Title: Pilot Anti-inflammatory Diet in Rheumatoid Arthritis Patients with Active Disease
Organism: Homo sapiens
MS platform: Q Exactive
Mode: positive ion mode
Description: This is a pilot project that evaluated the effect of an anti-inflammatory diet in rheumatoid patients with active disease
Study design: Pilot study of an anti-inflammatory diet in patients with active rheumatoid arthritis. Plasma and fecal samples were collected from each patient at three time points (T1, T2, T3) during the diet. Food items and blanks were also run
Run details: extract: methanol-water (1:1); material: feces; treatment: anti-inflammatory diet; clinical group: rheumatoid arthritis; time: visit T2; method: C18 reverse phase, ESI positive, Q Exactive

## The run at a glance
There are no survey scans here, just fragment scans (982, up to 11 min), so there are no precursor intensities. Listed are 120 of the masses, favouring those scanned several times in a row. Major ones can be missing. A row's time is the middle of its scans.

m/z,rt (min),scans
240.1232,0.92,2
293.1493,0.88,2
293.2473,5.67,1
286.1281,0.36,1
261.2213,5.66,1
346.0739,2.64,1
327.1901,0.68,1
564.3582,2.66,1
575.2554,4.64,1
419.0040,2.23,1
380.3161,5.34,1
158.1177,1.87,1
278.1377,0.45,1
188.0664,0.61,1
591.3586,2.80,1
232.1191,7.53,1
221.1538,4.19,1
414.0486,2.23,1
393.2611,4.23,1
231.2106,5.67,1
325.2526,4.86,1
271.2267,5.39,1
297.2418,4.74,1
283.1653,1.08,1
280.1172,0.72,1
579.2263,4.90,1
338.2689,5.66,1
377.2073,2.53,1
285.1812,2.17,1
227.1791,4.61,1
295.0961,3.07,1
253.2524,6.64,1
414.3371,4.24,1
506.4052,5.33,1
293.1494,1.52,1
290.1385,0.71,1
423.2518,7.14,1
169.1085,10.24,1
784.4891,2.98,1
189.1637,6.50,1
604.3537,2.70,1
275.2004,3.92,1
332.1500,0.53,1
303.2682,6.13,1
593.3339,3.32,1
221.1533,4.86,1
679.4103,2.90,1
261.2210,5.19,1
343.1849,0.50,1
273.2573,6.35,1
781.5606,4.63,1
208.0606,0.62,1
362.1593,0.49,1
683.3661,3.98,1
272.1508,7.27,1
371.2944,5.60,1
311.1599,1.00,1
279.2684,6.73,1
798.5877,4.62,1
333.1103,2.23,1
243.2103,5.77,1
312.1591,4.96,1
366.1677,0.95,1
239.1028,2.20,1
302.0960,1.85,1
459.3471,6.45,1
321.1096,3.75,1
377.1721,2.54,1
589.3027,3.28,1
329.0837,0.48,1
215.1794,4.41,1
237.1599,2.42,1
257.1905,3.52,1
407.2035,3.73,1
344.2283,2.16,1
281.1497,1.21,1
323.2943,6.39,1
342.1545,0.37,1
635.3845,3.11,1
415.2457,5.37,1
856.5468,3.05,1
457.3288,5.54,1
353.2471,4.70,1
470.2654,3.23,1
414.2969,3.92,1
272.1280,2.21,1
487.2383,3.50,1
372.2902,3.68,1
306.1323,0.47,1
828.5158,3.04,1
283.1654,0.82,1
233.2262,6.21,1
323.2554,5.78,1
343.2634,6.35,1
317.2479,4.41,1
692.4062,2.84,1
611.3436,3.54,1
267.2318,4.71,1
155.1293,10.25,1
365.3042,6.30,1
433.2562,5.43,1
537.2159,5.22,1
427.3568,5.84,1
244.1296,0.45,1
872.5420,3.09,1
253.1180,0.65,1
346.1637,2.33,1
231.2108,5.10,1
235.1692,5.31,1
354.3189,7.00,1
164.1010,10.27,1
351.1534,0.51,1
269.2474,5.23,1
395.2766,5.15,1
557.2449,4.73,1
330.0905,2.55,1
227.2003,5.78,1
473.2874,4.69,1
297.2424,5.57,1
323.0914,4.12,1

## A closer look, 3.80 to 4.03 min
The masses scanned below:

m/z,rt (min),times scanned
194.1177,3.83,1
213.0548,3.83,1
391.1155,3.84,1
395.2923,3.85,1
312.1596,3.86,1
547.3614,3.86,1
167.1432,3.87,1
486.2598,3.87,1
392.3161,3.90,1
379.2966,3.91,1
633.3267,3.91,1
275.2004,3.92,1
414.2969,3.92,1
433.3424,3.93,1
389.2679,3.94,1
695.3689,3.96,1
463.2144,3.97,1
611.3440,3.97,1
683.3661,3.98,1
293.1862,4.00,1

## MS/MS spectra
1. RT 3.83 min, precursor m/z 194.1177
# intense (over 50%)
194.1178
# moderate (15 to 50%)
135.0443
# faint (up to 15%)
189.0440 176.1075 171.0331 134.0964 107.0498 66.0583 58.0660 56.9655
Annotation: [M]+ of C11H16NO2; best candidate, uncertain: (4-carboxyphenyl)methyl-trimethylazanium, C[N+](C)(C)Cc1ccc(C(=O)O)cc1.
Possible structures for C11H16NO2 [M]+ (probability):
  (4-carboxyphenyl)methyl-trimethylazanium, C[N+](C)(C)Cc1ccc(C(=O)O)cc1: 0.55
  (3-carboxyphenyl)methyl-trimethylazanium, C[N+](C)(C)Cc1cccc(C(=O)O)c1: 0.06
  not listed: 0.39
Peaks:
  m/z 58.0660 C3H8N+
  m/z 107.0498 C7H7O+
  m/z 134.0964 C9H12N+
  m/z 135.0443 C8H7O2+
  m/z 194.1178 precursor

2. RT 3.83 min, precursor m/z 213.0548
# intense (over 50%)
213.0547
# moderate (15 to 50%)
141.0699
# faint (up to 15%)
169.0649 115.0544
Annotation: Likely urolithin B, O=c1oc2cc(O)ccc2c2ccccc12 (C13H8O3, [M+H]+).
Possible structures for C13H8O3 [M+H]+ (probability):
  urolithin B, O=c1oc2cc(O)ccc2c2ccccc12: 0.81
  benzo[d][1,3]benzodioxepin-6-one, O=C1Oc2ccccc2-c2ccccc2O1: 0.04
  O=C1Oc2ccc(cc2)-c2cccc(c2)O1: 0.03
  not listed: 0.12
Peaks:
  m/z 115.0544 C9H7+
  m/z 141.0699 C11H9+
  m/z 169.0649 C12H9O+
  m/z 213.0547 precursor

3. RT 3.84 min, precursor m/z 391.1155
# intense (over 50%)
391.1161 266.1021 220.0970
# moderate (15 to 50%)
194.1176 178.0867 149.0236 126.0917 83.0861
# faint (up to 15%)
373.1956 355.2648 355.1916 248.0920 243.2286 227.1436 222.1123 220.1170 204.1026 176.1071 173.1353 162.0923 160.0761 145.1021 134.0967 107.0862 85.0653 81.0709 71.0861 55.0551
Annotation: Fragments with one fitting formula: 145.1021 C11H13+, 134.0967 C9H12N+, 126.0917 C7H12NO+, 85.0653 C5H9O+, 83.0861 C6H11+, 71.0861 C5H11+. No formula scored well. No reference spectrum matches.

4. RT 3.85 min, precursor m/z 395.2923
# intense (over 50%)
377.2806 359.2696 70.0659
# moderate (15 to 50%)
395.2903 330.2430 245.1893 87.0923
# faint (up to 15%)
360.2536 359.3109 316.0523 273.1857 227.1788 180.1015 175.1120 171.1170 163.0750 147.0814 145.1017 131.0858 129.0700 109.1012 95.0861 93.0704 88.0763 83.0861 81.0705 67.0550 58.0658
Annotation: Likely formula C22H38N2O4 ([M+H]+, ion C22H39N2O4+).
Peaks:
  m/z 58.0658 C3H8N+
  m/z 67.0550 C5H7+
  m/z 70.0659 C4H8N+
  m/z 81.0705 C6H9+
  m/z 83.0861 C6H11+
  m/z 87.0923 C4H11N2+
  m/z 88.0763 C4H10NO+
  m/z 93.0704 C7H9+
  m/z 95.0861 C7H11+
  m/z 109.1012 C8H13+
  m/z 131.0858 C10H11+
  m/z 147.0814 C10H11O+
  m/z 163.0750 C10H11O2+
  m/z 171.1170 C13H15+
  m/z 180.1015 C10H14NO2+
  m/z 330.2430 C21H32NO2+
  m/z 359.2696 C22H35N2O2+
  m/z 360.2536 C22H34NO3+
  m/z 377.2806 C22H37N2O3+
  m/z 395.2903 precursor

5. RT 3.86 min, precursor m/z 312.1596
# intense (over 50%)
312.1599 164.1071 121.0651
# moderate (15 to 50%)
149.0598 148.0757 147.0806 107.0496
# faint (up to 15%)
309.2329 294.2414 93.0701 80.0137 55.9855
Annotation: Ion formula C19H22NO3+; adduct and structure open.
Peaks:
  m/z 107.0496 C7H7O+
  m/z 121.0651 C8H9O+
  m/z 147.0806 C10H11O+
  m/z 148.0757 C9H10NO+
  m/z 149.0598 C9H9O2+
  m/z 164.1071 C10H14NO+
  m/z 312.1599 precursor

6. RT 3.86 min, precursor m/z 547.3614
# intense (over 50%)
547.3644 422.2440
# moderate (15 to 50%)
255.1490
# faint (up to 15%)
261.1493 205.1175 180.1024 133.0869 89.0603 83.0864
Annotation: Ion formula probably C30H52NaO7+. Another ion of the same compound would help confirm this.

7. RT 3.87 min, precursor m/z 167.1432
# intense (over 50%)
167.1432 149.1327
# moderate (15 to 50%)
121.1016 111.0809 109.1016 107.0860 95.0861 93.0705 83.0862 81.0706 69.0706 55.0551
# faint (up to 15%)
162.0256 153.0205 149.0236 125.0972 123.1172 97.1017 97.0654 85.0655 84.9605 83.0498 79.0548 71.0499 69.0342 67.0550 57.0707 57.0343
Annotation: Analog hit: 12-Hydroxy lauric acid | O=C(O)CCCCCCCCCCCO | [M+H-2H2O]+ | delta -14.0157 | -CH2. Ion formula C11H19O+.
Peaks:
  m/z 55.0551 C4H7+
  m/z 57.0343 C3H5O+
  m/z 57.0707 C4H9+
  m/z 67.0550 C5H7+
  m/z 69.0342 C4H5O+
  m/z 69.0706 C5H9+
  m/z 71.0499 C4H7O+
  m/z 79.0548 C6H7+
  m/z 81.0706 C6H9+
  m/z 83.0498 C5H7O+
  m/z 83.0862 C6H11+
  m/z 85.0655 C5H9O+
  m/z 93.0705 C7H9+
  m/z 95.0861 C7H11+
  m/z 97.0654 C6H9O+
  m/z 97.1017 C7H13+
  m/z 107.0860 C8H11+
  m/z 109.1016 C8H13+
  m/z 111.0809 C7H11O+
  m/z 121.1016 C9H13+
  m/z 123.1172 C9H15+
  m/z 125.0972 C8H13O+
  m/z 149.1327 C11H17+
  m/z 167.1432 precursor

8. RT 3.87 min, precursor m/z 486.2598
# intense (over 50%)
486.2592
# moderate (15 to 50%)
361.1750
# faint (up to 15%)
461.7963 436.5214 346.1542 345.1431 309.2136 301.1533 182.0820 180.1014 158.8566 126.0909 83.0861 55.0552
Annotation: Ion formula probably C26H36N3O6+.

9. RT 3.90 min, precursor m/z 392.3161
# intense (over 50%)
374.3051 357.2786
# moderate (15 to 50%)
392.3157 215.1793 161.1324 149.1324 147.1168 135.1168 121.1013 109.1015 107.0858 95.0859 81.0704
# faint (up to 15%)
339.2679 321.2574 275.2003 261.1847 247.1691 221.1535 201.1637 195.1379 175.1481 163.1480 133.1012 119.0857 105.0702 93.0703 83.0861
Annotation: Ion formula C24H42NO3+; adduct and structure open.
Peaks:
  m/z 81.0704 C6H9+
  m/z 83.0861 C6H11+
  m/z 93.0703 C7H9+
  m/z 95.0859 C7H11+
  m/z 105.0702 C8H9+
  m/z 107.0858 C8H11+
  m/z 109.1015 C8H13+
  m/z 119.0857 C9H11+
  m/z 121.1013 C9H13+
  m/z 133.1012 C10H13+
  m/z 135.1168 C10H15+
  m/z 147.1168 C11H15+
  m/z 149.1324 C11H17+
  m/z 161.1324 C12H17+
  m/z 163.1480 C12H19+
  m/z 175.1481 C13H19+
  m/z 195.1379 C12H19O2+
  m/z 201.1637 C15H21+
  m/z 215.1793 C16H23+
  m/z 221.1535 C14H21O2+
  m/z 247.1691 C16H23O2+
  m/z 261.1847 C17H25O2+
  m/z 275.2003 C18H27O2+
  m/z 321.2574 C24H33+
  m/z 339.2679 C24H35O+
  m/z 357.2786 C24H37O2+
  m/z 374.3051 C24H40NO2+
  m/z 392.3157 precursor

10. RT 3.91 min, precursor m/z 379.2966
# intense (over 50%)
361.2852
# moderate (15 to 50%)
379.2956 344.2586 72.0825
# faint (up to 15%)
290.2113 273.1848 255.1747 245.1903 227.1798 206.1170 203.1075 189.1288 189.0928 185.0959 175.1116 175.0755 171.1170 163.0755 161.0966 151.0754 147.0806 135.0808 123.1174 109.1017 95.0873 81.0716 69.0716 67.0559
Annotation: Likely formula C22H38N2O3 ([M+H]+, ion C22H39N2O3+).
Peaks:
  m/z 109.1017 C8H13+
  m/z 123.1174 C9H15+
  m/z 147.0806 C10H11O+
  m/z 151.0754 C9H11O2+
  m/z 161.0966 C11H13O+
  m/z 163.0755 C10H11O2+
  m/z 175.0755 C11H11O2+
  m/z 175.1116 C12H15O+
  m/z 203.1075 C13H15O2+
  m/z 245.1903 C17H25O+
  m/z 290.2113 C18H28NO2+
  m/z 344.2586 C22H34NO2+
  m/z 361.2852 C22H37N2O2+
  m/z 379.2956 precursor

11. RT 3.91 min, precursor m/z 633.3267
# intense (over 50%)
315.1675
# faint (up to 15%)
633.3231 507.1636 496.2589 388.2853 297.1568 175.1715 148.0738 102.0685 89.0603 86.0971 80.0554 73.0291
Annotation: Likely formula C33H46N4O7 ([M+Na]+, ion C33H46N4NaO7+). Another ion of the same compound would help confirm this.
Peaks:
  m/z 73.0291 C3H5O2+
  m/z 86.0971 C5H12N+
  m/z 148.0738 C7H11NNaO+
  m/z 297.1568 C13H21N4O4+
  m/z 388.2853 C24H38NO3+
  m/z 633.3231 precursor

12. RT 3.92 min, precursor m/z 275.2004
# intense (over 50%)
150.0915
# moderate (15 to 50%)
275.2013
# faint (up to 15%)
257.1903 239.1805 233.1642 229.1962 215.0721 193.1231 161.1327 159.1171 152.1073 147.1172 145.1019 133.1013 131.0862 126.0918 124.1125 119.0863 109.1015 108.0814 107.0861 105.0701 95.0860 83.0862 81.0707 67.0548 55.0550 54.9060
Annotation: Ion formula probably C18H27O2+. Some main peaks are unassigned, so the spectrum may be mixed.

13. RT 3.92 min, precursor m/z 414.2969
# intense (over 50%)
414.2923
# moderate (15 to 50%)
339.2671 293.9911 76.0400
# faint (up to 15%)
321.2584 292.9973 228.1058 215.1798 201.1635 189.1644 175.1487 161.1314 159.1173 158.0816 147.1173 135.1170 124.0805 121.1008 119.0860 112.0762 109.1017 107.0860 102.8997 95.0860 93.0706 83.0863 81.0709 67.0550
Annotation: Fragments with one fitting formula: 159.1173 C12H15+, 158.0816 C7H12NO3+, 147.1173 C11H15+, 135.1170 C10H15+, 121.1008 C9H13+, 119.0860 C9H11+, 112.0762 C6H10NO+, 109.1017 C8H13+, 107.0860 C8H11+, 95.0860 C7H11+, 93.0706 C7H9+, 83.0863 C6H11+, 76.0400 C2H6NO2+, 67.0550 C5H7+. No formula scored well. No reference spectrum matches.

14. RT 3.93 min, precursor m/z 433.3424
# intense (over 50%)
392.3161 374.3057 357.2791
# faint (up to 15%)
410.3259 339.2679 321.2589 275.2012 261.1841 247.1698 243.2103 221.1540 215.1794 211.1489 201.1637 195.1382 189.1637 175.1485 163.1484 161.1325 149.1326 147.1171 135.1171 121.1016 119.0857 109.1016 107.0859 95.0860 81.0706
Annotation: Ion formula probably C26H45N2O3+. Another ion of the same compound would help confirm this.
Peaks:
  m/z 81.0706 C6H9+
  m/z 95.0860 C7H11+
  m/z 107.0859 C8H11+
  m/z 109.1016 C8H13+
  m/z 121.1016 C9H13+
  m/z 135.1171 C10H15+
  m/z 147.1171 C11H15+
  m/z 149.1326 C11H17+
  m/z 161.1325 C12H17+
  m/z 163.1484 C12H19+
  m/z 175.1485 C13H19+
  m/z 189.1637 C14H21+
  m/z 195.1382 C12H19O2+
  m/z 201.1637 C15H21+
  m/z 215.1794 C16H23+
  m/z 221.1540 C14H21O2+
  m/z 243.2103 C18H27+
  m/z 247.1698 C16H23O2+
  m/z 275.2012 C18H27O2+
  m/z 321.2589 C24H33+
  m/z 339.2679 C24H35O+
  m/z 357.2791 C24H37O2+
  m/z 374.3057 C24H40NO2+
  m/z 392.3161 C24H42NO3+

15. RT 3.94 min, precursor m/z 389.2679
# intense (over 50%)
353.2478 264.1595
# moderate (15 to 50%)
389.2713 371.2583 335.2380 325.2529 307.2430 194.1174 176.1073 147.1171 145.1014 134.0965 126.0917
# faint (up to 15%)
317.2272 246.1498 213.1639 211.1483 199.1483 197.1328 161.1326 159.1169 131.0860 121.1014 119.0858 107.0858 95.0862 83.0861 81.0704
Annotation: Ion formula probably C24H37O4+. Class: Steroids and steroid derivatives.
Possible structures (probability):
  3,12-Diketocholanic acid, CC(CCC(=O)O)C1CCC2C3CCC4CC(=O)CCC4(C)C3CC(=O)C12C as [M+H]+: 0.21
  9(11),(5beta)-Cholenic acid-3alpha-ol-12-one, CC(CCC(=O)O)C1CCC2C3CCC4CC(O)CCC4(C)C3=CC(=O)C12C as [M+H]+: 0.07
  3-alpha-7-beta-12-keto, CC(CCC(=O)O)C1CCC2C3C(O)CC4CC(O)CCC4(C)C3CC(=O)C12C as [M+H-H2O]+: 0.04
  not listed: 0.68
Peaks:
  m/z 81.0704 C6H9+
  m/z 83.0861 C6H11+
  m/z 95.0862 C7H11+
  m/z 107.0858 C8H11+
  m/z 119.0858 C9H11+
  m/z 121.1014 C9H13+
  m/z 131.0860 C10H11+
  m/z 145.1014 C11H13+
  m/z 147.1171 C11H15+
  m/z 159.1169 C12H15+
  m/z 161.1326 C12H17+
  m/z 197.1328 C15H17+
  m/z 199.1483 C15H19+
  m/z 211.1483 C16H19+
  m/z 213.1639 C16H21+
  m/z 307.2430 C23H31+
  m/z 317.2272 C24H29+
  m/z 325.2529 C23H33O+
  m/z 335.2380 C24H31O+
  m/z 353.2478 C24H33O2+
  m/z 371.2583 C24H35O3+
  m/z 389.2713 precursor

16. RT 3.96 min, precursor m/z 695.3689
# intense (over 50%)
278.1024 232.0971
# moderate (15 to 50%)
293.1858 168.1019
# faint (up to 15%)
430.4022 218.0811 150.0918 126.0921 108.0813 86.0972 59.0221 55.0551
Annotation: Fragments with one fitting formula: 150.0918 C9H12NO+, 126.0921 C7H12NO+, 108.0813 C7H10N+, 86.0972 C5H12N+. Formula candidates: C42H51N2O7+ 0.16. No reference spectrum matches.

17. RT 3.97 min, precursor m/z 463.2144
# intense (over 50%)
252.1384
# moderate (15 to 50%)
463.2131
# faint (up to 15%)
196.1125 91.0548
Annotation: C28H31ClN2O2, seen as [M+H]+; assigned to desmethyl loperamide, CNC(=O)C(CCN1CCC(O)(c2ccc(Cl)cc2)CC1)(c1ccccc1)c1ccccc1.
Possible structures for C28H31ClN2O2 [M+H]+ (probability):
  desmethyl loperamide, CNC(=O)C(CCN1CCC(O)(c2ccc(Cl)cc2)CC1)(c1ccccc1)c1ccccc1: 0.98
  not listed: 0.02
Peaks:
  m/z 196.1125 C14H14N+
  m/z 252.1384 C17H18NO+ (piece *CCC(C(=O)NC)(c1ccccc1)c1ccccc1)
  m/z 463.2131 precursor

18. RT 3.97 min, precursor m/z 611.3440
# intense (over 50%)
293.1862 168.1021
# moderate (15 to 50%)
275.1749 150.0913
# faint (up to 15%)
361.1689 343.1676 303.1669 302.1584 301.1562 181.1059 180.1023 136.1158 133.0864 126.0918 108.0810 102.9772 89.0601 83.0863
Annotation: Elutes with scan 11, and the two masses fit one molecule, C33H46N4O7, as [M+Na]+ there and [M+H]+ here. So this ion is probably C33H47N4O7+.
Peaks:
  m/z 108.0810 C7H10N+
  m/z 126.0918 C7H12NO+
  m/z 150.0913 C9H12NO+
  m/z 168.1021 C9H14NO2+
  m/z 180.1023 C10H14NO2+
  m/z 293.1862 C16H25N2O3+
  m/z 301.1562 C17H21N2O3+
  m/z 303.1669 C12H23N4O5+

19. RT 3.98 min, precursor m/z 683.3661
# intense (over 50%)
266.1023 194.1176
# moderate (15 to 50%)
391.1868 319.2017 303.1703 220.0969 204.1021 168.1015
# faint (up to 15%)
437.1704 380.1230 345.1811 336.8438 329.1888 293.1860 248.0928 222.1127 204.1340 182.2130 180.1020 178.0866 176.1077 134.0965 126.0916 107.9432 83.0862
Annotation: Fragments with one fitting formula: 126.0916 C7H12NO+, 83.0862 C6H11+. No formula scored well. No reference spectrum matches.

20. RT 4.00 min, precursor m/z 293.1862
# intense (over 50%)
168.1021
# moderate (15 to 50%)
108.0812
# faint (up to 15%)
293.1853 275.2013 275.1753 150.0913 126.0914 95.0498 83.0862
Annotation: Ion formula C16H25N2O3+; adduct and structure open.
Peaks:
  m/z 83.0862 C6H11+
  m/z 108.0812 C7H10N+
  m/z 126.0914 C7H12NO+
  m/z 150.0913 C9H12NO+
  m/z 168.1021 C9H14NO2+
  m/z 275.1753 C16H23N2O2+
  m/z 293.1853 precursor

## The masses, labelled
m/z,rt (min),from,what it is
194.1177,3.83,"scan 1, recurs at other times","tentatively (4-carboxyphenyl)methyl-trimethylazanium, C11H16NO2 [M]+, usually a lab contaminant (perhaps background, or a peak's tail)"
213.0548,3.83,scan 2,"likely urolithin B, C13H8O3 [M+H]+"
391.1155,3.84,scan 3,not assigned
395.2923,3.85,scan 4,probably C22H38N2O4 [M+H]+
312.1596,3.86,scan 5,C19H22NO3+
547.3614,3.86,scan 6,tentatively C30H52NaO7+
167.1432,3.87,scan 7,C11H19O+
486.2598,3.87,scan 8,tentatively C26H36N3O6+
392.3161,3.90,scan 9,C24H42NO3+
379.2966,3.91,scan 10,probably C22H38N2O3 [M+H]+
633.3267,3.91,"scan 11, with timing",probably [M+Na]+ of the molecule that gives 611.3440 (C33H46N4O7)
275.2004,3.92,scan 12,tentatively C18H27O2+ (the spectrum may be mixed)
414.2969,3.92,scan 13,not assigned
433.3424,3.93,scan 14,tentatively C26H45N2O3+
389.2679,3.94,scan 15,tentatively C24H37O4+
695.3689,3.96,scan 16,not assigned
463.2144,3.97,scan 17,"desmethyl loperamide, C28H31ClN2O2 [M+H]+"
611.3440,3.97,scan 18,probably C33H46N4O7 [M+H]+
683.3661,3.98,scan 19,not assigned
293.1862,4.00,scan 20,C16H25N2O3+

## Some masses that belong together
- At 3.97 min, 2 masses probably come from one molecule, C33H46N4O7: 611.3440 [M+H]+ and 633.3267 [M+Na]+.